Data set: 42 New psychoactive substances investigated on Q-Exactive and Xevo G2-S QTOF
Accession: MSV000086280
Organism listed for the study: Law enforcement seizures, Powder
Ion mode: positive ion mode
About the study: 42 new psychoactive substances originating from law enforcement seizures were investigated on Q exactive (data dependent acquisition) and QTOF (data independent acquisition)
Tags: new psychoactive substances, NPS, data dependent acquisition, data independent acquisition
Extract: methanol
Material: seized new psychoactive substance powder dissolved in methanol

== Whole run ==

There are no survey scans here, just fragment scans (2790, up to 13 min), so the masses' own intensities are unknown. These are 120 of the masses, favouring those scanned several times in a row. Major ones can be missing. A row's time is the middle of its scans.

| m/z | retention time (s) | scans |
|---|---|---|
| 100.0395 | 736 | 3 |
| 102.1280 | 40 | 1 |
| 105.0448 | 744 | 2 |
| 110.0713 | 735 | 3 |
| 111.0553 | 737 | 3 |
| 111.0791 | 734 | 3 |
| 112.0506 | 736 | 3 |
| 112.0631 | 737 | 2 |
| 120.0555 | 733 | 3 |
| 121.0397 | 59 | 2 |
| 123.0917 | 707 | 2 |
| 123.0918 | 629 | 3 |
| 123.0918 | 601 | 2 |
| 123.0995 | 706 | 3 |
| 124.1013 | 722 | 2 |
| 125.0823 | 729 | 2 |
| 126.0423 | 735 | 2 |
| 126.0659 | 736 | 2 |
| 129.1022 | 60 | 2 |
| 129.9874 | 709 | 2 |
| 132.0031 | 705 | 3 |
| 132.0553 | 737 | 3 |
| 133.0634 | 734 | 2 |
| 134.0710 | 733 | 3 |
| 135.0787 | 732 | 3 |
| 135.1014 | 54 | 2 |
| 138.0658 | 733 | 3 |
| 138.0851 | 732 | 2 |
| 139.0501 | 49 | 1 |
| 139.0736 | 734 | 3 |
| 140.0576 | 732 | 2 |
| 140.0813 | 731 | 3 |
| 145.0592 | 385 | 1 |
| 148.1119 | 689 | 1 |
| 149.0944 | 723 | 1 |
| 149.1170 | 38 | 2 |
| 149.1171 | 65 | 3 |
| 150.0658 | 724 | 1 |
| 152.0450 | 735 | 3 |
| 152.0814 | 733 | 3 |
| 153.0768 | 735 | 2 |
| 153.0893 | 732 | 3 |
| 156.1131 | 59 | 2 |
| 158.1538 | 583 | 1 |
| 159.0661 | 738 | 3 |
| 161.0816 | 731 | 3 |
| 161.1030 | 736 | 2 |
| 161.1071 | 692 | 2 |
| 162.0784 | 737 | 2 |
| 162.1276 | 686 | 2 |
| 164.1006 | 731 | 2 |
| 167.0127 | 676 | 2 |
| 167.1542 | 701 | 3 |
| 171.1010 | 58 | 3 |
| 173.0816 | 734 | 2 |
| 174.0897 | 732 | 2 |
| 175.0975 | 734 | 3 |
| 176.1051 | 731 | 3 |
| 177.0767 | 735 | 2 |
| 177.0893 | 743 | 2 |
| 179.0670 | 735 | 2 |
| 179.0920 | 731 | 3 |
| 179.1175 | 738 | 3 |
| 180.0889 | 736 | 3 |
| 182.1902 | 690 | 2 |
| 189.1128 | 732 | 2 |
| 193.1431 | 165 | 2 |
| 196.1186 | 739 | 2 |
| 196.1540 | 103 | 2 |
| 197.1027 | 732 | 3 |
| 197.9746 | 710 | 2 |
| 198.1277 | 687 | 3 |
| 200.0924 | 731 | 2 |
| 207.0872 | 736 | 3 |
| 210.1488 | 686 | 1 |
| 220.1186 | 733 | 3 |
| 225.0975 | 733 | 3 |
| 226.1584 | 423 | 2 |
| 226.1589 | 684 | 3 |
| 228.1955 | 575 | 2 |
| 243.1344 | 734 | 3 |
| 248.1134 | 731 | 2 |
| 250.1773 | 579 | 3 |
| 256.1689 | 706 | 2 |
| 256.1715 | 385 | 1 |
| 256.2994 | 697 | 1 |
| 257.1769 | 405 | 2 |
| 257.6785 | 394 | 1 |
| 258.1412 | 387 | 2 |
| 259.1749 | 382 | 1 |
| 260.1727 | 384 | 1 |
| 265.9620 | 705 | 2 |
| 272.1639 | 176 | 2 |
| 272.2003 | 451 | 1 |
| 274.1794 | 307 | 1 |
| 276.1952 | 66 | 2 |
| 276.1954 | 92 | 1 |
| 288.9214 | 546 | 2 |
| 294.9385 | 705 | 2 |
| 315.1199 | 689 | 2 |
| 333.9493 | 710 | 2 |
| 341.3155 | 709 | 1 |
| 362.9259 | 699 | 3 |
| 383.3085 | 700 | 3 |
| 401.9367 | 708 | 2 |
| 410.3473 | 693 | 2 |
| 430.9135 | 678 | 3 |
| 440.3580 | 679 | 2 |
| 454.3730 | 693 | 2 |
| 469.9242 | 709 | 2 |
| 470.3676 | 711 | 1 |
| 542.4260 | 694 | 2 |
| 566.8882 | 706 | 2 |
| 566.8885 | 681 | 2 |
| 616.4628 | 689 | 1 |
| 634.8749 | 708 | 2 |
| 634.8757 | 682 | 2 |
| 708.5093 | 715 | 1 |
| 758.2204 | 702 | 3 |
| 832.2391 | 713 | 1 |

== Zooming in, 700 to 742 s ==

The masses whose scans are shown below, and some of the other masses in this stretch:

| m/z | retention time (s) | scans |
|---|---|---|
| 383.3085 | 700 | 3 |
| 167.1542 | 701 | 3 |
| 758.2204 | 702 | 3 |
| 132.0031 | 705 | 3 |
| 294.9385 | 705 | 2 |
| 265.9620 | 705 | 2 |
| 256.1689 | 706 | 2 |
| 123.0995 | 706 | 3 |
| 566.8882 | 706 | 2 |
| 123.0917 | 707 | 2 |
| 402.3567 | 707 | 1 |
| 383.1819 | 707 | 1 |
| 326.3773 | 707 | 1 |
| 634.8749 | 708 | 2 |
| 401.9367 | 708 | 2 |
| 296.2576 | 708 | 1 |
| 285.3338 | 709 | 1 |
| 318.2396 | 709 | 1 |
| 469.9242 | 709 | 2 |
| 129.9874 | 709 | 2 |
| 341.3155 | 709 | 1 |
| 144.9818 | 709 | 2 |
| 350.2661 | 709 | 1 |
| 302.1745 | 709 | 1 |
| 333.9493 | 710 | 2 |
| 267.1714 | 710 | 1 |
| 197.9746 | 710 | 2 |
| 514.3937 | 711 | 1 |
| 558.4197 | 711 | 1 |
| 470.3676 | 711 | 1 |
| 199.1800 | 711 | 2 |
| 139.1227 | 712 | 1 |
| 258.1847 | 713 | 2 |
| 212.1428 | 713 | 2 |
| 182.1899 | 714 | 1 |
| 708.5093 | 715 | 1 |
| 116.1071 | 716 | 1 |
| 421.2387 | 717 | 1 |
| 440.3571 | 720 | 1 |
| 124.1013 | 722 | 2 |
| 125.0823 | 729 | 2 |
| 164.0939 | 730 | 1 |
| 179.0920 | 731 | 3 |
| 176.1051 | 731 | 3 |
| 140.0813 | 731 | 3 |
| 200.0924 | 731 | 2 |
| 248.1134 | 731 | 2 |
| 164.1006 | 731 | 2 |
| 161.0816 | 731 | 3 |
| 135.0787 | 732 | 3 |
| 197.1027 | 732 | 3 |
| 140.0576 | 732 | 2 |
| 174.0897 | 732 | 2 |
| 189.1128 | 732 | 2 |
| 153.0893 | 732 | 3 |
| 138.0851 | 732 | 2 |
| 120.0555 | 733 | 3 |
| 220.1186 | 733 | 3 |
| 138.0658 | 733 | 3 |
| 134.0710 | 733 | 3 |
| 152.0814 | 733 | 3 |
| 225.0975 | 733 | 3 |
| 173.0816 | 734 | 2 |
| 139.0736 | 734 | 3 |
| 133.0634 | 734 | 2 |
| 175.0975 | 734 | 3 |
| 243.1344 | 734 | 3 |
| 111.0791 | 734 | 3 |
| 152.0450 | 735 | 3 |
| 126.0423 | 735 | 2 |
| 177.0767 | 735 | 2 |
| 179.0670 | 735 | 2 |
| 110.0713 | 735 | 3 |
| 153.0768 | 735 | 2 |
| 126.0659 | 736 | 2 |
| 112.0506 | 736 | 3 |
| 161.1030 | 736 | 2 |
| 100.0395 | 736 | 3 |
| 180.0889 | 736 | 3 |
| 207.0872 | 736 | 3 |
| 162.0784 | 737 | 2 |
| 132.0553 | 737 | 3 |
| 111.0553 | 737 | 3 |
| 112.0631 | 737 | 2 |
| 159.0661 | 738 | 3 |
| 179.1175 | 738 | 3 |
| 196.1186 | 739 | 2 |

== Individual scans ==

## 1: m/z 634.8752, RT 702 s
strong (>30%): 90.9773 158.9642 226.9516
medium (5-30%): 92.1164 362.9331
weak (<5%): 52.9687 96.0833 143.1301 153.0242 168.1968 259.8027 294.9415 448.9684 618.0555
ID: Reads as salt cluster ion. Confidence 0.80.

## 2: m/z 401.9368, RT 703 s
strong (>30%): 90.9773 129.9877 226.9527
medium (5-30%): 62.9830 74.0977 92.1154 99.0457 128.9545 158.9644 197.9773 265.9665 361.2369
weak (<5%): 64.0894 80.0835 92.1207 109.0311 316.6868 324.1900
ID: Reads as inorganic or metal-containing ion. Confidence 0.80.

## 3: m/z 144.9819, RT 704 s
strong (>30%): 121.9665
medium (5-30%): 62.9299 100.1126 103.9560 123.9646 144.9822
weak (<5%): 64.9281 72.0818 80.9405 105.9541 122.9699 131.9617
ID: Reads as inorganic or metal-containing ion. Confidence 0.80.

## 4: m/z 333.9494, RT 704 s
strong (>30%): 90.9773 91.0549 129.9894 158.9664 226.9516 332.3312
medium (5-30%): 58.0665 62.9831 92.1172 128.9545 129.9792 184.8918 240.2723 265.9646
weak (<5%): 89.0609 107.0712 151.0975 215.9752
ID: Reads as inorganic or metal-containing ion. Confidence 0.80.

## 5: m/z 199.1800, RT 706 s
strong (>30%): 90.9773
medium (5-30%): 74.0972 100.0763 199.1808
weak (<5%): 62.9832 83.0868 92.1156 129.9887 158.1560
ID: Tentative composition C11H23N2O+. Much of the strong signal is not assigned to this ion.

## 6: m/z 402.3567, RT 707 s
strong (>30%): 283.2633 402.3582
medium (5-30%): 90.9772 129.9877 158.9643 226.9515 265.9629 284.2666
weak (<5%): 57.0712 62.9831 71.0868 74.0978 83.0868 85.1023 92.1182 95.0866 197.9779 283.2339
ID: Tentative composition C23H48NO4+. Confidence 0.60.
Structure candidates, most likely first:
- 2-hexadecanoyloxyethyl-bis(2-hydroxyethyl)-methylazanium, CCCCCCCCCCCCCCCC(=O)OCC[N+](C)(CCO)CCO as [M]+, p=0.37
- 2-(2-prop-2-enoxyethoxy)ethyl hexadecanoate, C=CCOCCOCCOC(=O)CCCCCCCCCCCCCCC as [M+NH4]+, p=0.04
- something else, p=0.59
Assigned peaks:
- 57.0712: C4H9+
- 74.0978: C4H12N+
- 283.2633: C18H35O2+
- 402.3582: C23H48NO4+ precursor

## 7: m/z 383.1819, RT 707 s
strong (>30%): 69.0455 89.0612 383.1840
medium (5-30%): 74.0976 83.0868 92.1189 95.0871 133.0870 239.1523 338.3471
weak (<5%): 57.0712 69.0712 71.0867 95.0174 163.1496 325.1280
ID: Fragments with one fitting formula: 95.0871 C7H11+, 89.0612 C4H9O2+, 83.0868 C6H11+, 74.0976 C4H12N+, 69.0455 C3H5N2+. Possible markers: 89.0612 (polyethylene glycol unit). Tentative formulas, best first: C18H27N2O7+, score 0.17.

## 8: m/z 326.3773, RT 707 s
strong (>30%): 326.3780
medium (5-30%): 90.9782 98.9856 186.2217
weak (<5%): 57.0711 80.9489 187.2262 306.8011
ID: Tentatively Didecyl-dimethylammonium, CCCCCCCCCC[N+](C)(C)CCCCCCCCCC or a related isomer (C22H48N, [M]+). Confidence 0.52. Likely class: Organonitrogen compounds. A better scan would help confirm this.
Assigned peaks:
- 57.0711: C4H9+
- 186.2217: C12H28N+
- 326.3780: C22H48N+ precursor

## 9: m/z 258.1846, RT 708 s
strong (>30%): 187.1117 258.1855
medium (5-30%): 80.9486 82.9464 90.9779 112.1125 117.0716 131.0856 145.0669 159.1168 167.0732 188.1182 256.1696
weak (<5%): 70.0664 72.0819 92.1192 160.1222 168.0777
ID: C17H24NO+; most likely C17H23NO as [M+H]+. No structure assigned. Confidence 0.93.
Structure candidates for C17H23NO [M+H]+, most likely first:
- 1-(2,3-dihydro-1H-inden-5-yl)-2-pyrrolidin-1-ylbutan-1-one, CCC(C(=O)c1ccc2c(c1)CCC2)N1CCCC1, p=0.61
- something else, p=0.39
Assigned peaks:
- 70.0664: C4H8N+
- 72.0819: C4H10N+
- 112.1125: C7H14N+
- 117.0716: C9H9+
- 131.0856: C10H11+
- 145.0669: C10H9O+
- 159.1168: C12H15+ loss of C5H9NO
- 187.1117: C13H15O+ loss of C4H9N
- 258.1855: C17H24NO+ precursor

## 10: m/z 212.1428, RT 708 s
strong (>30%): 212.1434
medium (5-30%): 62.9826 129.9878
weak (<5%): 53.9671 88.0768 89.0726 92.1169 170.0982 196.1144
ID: Fragments with one fitting formula: 89.0726 C3H9N2O+.

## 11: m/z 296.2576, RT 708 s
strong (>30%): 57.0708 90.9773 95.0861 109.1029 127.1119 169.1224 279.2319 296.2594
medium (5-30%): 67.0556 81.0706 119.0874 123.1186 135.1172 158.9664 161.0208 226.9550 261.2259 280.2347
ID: Ion formula C18H34NO2+; adduct and structure open. Confidence 0.99.
Assigned peaks:
- 57.0708: C4H9+
- 67.0556: C5H7+
- 81.0706: C6H9+
- 95.0861: C7H11+
- 109.1029: C8H13+
- 119.0874: C9H11+
- 123.1186: C9H15+
- 127.1119: C8H15O+
- 135.1172: C10H15+
- 169.1224: C10H17O2+
- 279.2319: C18H31O2+ loss of NH3
- 296.2594: C18H34NO2+ precursor

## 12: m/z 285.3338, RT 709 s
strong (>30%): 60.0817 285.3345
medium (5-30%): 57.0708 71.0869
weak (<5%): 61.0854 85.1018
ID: Tentative composition C19H42N+. The selected precursor is its M+1 isotope peak. Confidence 0.71.

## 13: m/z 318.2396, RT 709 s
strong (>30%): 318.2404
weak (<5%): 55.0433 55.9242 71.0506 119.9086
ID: Tentative composition C18H33NNaO2+. Another ion of the same compound would help confirm this.

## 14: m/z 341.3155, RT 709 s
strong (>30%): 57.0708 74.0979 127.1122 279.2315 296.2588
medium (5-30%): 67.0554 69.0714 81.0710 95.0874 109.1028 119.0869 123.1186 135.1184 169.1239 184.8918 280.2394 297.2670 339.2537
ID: Tentative composition C20H41N2O2+. Confidence 0.69.
Assigned peaks:
- 57.0708: C4H9+
- 67.0554: C5H7+
- 69.0714: C5H9+
- 74.0979: C4H12N+
- 81.0710: C6H9+
- 95.0874: C7H11+
- 109.1028: C8H13+
- 119.0869: C9H11+
- 123.1186: C9H15+
- 127.1122: C8H15O+
- 135.1184: C10H15+
- 169.1239: C10H17O2+
- 296.2588: C18H34NO2+ loss of C2H7N

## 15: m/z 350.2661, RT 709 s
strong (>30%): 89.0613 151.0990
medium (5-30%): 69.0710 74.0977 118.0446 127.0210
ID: Fragments with one fitting formula: 89.0613 C4H9O2+, 74.0977 C4H12N+, 69.0710 C5H9+. Possible markers: 89.0613 (polyethylene glycol unit). Tentative formulas, best first: C21H36NO3+, score 0.23.

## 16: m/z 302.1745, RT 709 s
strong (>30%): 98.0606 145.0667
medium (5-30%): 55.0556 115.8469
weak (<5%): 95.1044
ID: Tentative composition C18H24NO3+. Confidence 0.72.
Structure candidates for C18H23NO3 [M+H]+, most likely first:
- Piperamide-C7:1, O=C(CCCCC=Cc1ccc2c(c1)OCO2)N1CCCC1, p=0.26
- O=C(C=CCCCCc1ccc2c(c1)OCO2)N1CCCC1, p=0.05
- something else, p=0.69
Assigned peaks:
- 55.0556: C4H7+
- 98.0606: C5H8NO+
- 145.0667: C10H9O+

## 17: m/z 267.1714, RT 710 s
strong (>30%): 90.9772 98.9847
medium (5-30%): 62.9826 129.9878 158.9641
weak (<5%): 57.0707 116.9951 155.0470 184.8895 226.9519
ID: Ion formula C12H28O4P+; adduct and structure open. Much of the strong signal is not assigned to this ion.

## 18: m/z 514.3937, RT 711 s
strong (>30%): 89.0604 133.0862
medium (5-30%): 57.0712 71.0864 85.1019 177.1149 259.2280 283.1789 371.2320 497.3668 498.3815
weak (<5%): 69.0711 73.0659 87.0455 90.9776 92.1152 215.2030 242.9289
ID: C25H56NO9+; most likely C25H52O9 as [M+NH4]+. No structure assigned. Confidence 0.93. Likely class: Organooxygen compounds.
Structure candidates for C25H52O9 [M+NH4]+, most likely first:
- CCCCCCCCCOCCOCCOCCOCCOCCOCCOCCOCCO, p=0.46
- CC(C)CCCCCCOCCOCCOCCOCCOCCOCCOCCOCCO (in silico), p=0.03
- something else, p=0.51
Assigned peaks:
- 57.0712: C4H9+
- 69.0711: C5H9+
- 71.0864: C5H11+
- 85.1019: C6H13+
- 87.0455: C4H7O2+
- 89.0604: C4H9O2+
- 133.0862: C6H13O3+
- 215.2030: C13H27O2+
- 259.2280: C15H31O3+
- 283.1789: C12H27O7+
- 371.2320: C16H35O9+
- 497.3668: C25H53O9+ loss of NH3

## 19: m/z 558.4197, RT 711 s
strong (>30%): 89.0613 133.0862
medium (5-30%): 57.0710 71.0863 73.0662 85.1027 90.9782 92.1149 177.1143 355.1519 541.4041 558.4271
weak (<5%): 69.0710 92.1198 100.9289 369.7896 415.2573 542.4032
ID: C27H60NO10+; most likely C27H56O10 as [M+NH4]+. No structure assigned. Confidence 0.97. Likely class: Organooxygen compounds.
Structure candidates for C27H56O10 [M+NH4]+, most likely first:
- CCCCCCCCCOCCOCCOCCOCCOCCOCCOCCOCCOCCO, p=0.46
- something else, p=0.54
Assigned peaks:
- 57.0710: C4H9+
- 71.0863: C5H11+
- 73.0662: C4H9O+
- 85.1027: C6H13+
- 89.0613: C4H9O2+
- 133.0862: C6H13O3+
- 177.1143: C8H17O4+
- 415.2573: C18H39O10+
- 558.4271: C27H60NO10+ precursor

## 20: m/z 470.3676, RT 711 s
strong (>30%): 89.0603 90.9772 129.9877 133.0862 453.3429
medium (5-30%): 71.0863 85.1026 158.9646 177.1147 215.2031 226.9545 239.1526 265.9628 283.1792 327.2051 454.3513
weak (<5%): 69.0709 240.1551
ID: C23H52NO8+; most likely C23H48O8 as [M+NH4]+. No structure assigned. Confidence 0.98. Likely class: Organooxygen compounds.
Structure candidates for C23H48O8 [M+NH4]+, most likely first:
- CCCCCCCCCOCCOCCOCCOCCOCCOCCOCCO, p=0.08
- CCCCCCCC(C)OCCOCCOCCOCCOCCOCCOCCO (in silico), p=0.05
- something else, p=0.87
Assigned peaks:
- 69.0709: C5H9+
- 71.0863: C5H11+
- 85.1026: C6H13+
- 89.0603: C4H9O2+
- 133.0862: C6H13O3+
- 215.2031: C13H27O2+
- 327.2051: C14H31O8+
- 453.3429: C23H49O8+ loss of NH3

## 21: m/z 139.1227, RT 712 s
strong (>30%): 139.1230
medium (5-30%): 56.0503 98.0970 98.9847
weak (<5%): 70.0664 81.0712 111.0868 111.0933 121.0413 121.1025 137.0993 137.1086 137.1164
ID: Ion formula C8H15N2+; adduct and structure open. Confidence 0.97.
Assigned peaks:
- 56.0503: C3H6N+ loss of C5H9N
- 70.0664: C4H8N+ loss of C4H7N
- 81.0712: C6H9+ loss of C2H6N2
- 98.0970: C6H12N+ loss of C2H3N
- 111.0933: C6H11N2+ loss of C2H4

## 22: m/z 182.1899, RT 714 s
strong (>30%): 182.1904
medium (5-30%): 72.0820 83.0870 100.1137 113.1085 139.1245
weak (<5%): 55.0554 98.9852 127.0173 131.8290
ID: Ion formula C12H24N+; adduct and structure open. Confidence 0.98.
Assigned peaks:
- 55.0554: C4H7+
- 72.0820: C4H10N+
- 83.0870: C6H11+ loss of C6H13N
- 100.1137: C6H14N+ loss of C6H10
- 182.1904: C12H24N+ precursor

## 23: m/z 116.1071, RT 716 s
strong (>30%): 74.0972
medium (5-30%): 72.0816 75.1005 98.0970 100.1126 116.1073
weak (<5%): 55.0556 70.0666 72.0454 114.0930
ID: Ion formula C6H14NO+; adduct and structure open. Confidence 1.00.
Assigned peaks:
- 72.0816: C4H10N+ loss of C2H4O
- 74.0972: C4H12N+ loss of C2H2O
- 98.0970: C6H12N+ loss of H2O
- 116.1073: C6H14NO+ precursor

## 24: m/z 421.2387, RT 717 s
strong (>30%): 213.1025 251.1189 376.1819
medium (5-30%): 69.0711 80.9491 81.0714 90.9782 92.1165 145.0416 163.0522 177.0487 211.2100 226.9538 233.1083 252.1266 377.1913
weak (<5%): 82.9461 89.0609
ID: Losses from the precursor: C2H7N to 376.1819. Fragments with one fitting formula: 81.0714 C6H9+, 69.0711 C5H9+.

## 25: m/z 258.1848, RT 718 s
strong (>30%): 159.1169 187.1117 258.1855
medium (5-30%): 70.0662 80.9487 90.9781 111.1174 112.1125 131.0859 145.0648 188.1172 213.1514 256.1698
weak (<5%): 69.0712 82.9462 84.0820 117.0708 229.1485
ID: C17H24NO+; most likely C17H23NO as [M+H]+. No structure assigned. Confidence 0.93.
Structure candidates for C17H23NO [M+H]+, most likely first:
- 1-(2,3-dihydro-1H-inden-5-yl)-2-pyrrolidin-1-ylbutan-1-one, CCC(C(=O)c1ccc2c(c1)CCC2)N1CCCC1, p=0.60
- something else, p=0.40
Assigned peaks:
- 69.0712: C5H9+
- 70.0662: C4H8N+
- 84.0820: C5H10N+
- 111.1174: C8H15+
- 112.1125: C7H14N+
- 117.0708: C9H9+
- 131.0859: C10H11+
- 145.0648: C10H9O+
- 159.1169: C12H15+ loss of C5H9NO
- 187.1117: C13H15O+ loss of C4H9N
- 258.1855: C17H24NO+ precursor

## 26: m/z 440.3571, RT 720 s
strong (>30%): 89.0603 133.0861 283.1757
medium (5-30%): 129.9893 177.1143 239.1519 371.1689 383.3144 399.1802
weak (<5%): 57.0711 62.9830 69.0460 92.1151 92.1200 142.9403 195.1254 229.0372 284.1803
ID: C22H50NO7+; most likely C22H46O7 as [M+NH4]+. No structure assigned. Confidence 0.98. Likely class: Organooxygen compounds.
Structure candidates for C22H46O7 [M+NH4]+, most likely first:
- CCCCCCCCC(C)OCCOCCOCCOCCOCCOCCO (in silico), p=0.10
- CCCCCC(CCCC)OCCOCCOCCOCCOCCOCCO, p=0.08
- CCCCCCC(CCC)OCCOCCOCCOCCOCCOCCO, p=0.06
- CCCCCCCCCCOCCOCCOCCOCCOCCOCCO, p=0.04
- CCCCCCCC(CC)OCCOCCOCCOCCOCCOCCO (in silico), p=0.04
- something else, p=0.68
Assigned peaks:
- 57.0711: C4H9+
- 89.0603: C4H9O2+
- 133.0861: C6H13O3+
- 177.1143: C8H17O4+
- 283.1757: C12H27O7+

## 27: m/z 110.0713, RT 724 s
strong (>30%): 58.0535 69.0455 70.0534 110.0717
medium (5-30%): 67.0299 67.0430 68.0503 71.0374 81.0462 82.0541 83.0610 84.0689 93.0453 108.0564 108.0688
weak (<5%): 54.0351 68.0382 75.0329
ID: Ion formula C5H8N3+; adduct and structure open. Confidence 1.00.
Assigned peaks:
- 54.0351: C3H4N+ loss of C2H4N2
- 67.0299: C3H3N2+ loss of C2H5N
- 68.0503: C4H6N+ loss of CH2N2
- 69.0455: C3H5N2+ loss of C2H3N
- 81.0462: C4H5N2+ loss of CH3N
- 83.0610: C4H7N2+ loss of HCN
- 93.0453: C5H5N2+ loss of NH3
- 110.0717: C5H8N3+ precursor

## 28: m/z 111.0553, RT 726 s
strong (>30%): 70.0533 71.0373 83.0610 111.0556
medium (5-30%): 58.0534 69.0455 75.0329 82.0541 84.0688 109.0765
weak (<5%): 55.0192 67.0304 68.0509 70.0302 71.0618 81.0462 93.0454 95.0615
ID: Ion formula C5H7N2O+; adduct and structure open. Confidence 0.96.
Assigned peaks:
- 55.0192: C3H3O+ loss of C2H4N2
- 68.0509: C4H6N+ loss of HNCO
- 69.0455: C3H5N2+ loss of C2H2O
- 81.0462: C4H5N2+ loss of CH2O
- 83.0610: C4H7N2+ loss of CO
- 93.0454: C5H5N2+ loss of H2O
- 111.0556: C5H7N2O+ precursor

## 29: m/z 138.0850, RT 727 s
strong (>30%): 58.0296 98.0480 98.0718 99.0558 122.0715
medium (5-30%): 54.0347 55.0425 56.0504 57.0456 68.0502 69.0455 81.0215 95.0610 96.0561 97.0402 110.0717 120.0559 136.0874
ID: Unassigned.

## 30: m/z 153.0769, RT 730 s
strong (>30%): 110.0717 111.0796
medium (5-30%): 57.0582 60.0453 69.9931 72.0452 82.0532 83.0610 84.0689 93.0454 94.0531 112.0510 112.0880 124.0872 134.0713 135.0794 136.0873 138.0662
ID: Ion formula C6H9N4O+; adduct and structure open. Another ion of the same compound would help confirm this. Confidence 0.94.
Assigned peaks:
- 60.0453: C2H6NO+ loss of C4H3N3
- 72.0452: C3H6NO+ loss of C3H3N3
- 83.0610: C4H7N2+ loss of C2H2N2O
- 93.0454: C5H5N2+ loss of CH4N2O
- 110.0717: C5H8N3+ loss of HNCO
- 112.0510: C4H6N3O+ loss of C2H3N

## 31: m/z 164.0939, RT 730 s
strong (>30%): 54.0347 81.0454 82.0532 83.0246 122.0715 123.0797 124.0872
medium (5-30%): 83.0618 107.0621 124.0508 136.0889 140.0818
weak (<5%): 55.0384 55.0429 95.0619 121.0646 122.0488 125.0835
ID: Tentative formulas, best first: C7H10N5+, score 0.80. If right, neutral C7H9N5, [M+H]+. If C7H10N5+: fragments: 124.0872 C6H10N3+, 122.0715 C6H8N3+, 107.0621 C6H7N2+, 83.0618 C4H7N2+, 81.0454 C4H5N2+, 54.0347 C3H4N+.

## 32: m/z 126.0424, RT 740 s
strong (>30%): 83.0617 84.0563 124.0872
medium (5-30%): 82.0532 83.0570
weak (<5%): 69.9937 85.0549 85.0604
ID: Losses from the precursor: CO2 to 82.0532.

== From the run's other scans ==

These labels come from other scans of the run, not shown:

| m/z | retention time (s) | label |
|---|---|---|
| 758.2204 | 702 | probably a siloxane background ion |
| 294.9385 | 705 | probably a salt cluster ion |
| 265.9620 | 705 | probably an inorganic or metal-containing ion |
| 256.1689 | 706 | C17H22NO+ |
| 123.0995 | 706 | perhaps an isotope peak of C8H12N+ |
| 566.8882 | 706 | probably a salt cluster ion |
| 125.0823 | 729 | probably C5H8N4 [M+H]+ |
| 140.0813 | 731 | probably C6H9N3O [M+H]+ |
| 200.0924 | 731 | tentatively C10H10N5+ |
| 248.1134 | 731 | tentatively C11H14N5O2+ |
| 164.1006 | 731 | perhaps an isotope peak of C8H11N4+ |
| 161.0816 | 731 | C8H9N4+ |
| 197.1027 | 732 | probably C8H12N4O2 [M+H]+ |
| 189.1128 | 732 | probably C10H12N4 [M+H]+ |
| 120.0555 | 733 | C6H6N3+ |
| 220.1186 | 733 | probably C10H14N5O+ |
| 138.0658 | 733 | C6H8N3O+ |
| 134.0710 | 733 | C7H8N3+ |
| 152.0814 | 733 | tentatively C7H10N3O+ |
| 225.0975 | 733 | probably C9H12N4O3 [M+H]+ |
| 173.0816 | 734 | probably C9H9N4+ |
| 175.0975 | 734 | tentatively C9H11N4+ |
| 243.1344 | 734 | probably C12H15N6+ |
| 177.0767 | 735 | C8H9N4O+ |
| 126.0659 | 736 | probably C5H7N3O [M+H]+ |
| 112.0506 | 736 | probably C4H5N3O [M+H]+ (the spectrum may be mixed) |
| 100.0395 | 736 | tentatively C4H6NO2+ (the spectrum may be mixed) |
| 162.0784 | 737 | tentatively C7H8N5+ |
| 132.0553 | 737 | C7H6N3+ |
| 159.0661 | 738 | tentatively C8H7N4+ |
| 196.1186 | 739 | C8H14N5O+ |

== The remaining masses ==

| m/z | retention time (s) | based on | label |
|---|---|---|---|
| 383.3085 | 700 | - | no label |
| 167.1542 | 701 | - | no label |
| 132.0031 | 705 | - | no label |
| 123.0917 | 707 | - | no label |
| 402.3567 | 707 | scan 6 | tentatively C23H48NO4+ |
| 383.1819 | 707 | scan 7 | no label |
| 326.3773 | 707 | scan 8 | tentatively Didecyl-dimethylammonium or an isomer, C22H48N [M]+, usually a lab contaminant |
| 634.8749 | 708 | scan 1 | probably a salt cluster ion |
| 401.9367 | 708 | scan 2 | probably an inorganic or metal-containing ion |
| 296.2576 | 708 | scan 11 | C18H34NO2+ |
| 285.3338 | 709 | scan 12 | perhaps an isotope peak of C19H42N+ |
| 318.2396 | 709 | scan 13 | tentatively C18H33NNaO2+ |
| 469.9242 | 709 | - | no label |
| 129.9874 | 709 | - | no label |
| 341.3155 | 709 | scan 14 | tentatively C20H41N2O2+ |
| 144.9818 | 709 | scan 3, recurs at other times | probably an inorganic or metal-containing ion (perhaps background, or a peak's tail) |
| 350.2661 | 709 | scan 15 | no label |
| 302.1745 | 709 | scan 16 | tentatively C18H24NO3+ |
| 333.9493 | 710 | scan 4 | probably an inorganic or metal-containing ion |
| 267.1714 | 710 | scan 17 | probably C12H28O4P+ (the spectrum may be mixed) |
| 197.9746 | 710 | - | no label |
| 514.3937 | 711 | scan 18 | probably C25H52O9 [M+NH4]+ |
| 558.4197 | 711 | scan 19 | probably C27H56O10 [M+NH4]+ |
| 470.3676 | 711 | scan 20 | probably C23H48O8 [M+NH4]+ |
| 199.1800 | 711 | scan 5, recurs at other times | tentatively C11H23N2O+ (the spectrum may be mixed) (perhaps background, or a peak's tail) |
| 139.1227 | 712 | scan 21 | C8H15N2+ |
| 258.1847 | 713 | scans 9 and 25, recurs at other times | probably C17H23NO [M+H]+ (perhaps background, or a peak's tail) |
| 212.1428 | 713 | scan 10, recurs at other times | no label (perhaps background, or a peak's tail) |
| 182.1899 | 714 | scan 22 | C12H24N+ |
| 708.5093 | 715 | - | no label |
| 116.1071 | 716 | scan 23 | C6H14NO+ |
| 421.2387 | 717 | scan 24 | no label |
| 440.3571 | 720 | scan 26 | probably C22H46O7 [M+NH4]+ |
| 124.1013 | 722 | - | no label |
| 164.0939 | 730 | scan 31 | no label |
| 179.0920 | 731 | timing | probably [M+H-H2O]+ of the molecule that gives 197.1027 (C8H12N4O2) |
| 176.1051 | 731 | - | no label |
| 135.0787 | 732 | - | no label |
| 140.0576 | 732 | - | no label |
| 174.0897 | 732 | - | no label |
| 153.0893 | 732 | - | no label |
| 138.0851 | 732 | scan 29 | no label |
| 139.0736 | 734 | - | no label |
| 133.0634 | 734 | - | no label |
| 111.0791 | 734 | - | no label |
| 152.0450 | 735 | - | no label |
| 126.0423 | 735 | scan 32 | no label |
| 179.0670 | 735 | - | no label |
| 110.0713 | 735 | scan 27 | C5H8N3+ |
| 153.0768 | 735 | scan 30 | probably C6H9N4O+ |
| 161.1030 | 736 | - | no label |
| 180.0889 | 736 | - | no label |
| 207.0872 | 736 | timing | probably [M+H-H2O]+ of the molecule that gives 225.0975 (C9H12N4O3) |
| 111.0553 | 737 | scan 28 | C5H7N2O+ |
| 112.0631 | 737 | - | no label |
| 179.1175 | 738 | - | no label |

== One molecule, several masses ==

- At 732 s, 2 masses probably come from one molecule, C8H12N4O2: 197.1027 [M+H]+ and 179.0920 [M+H-H2O]+.
- At 733 s, 2 masses probably come from one molecule, C9H12N4O3: 225.0975 [M+H]+ and 207.0872 [M+H-H2O]+.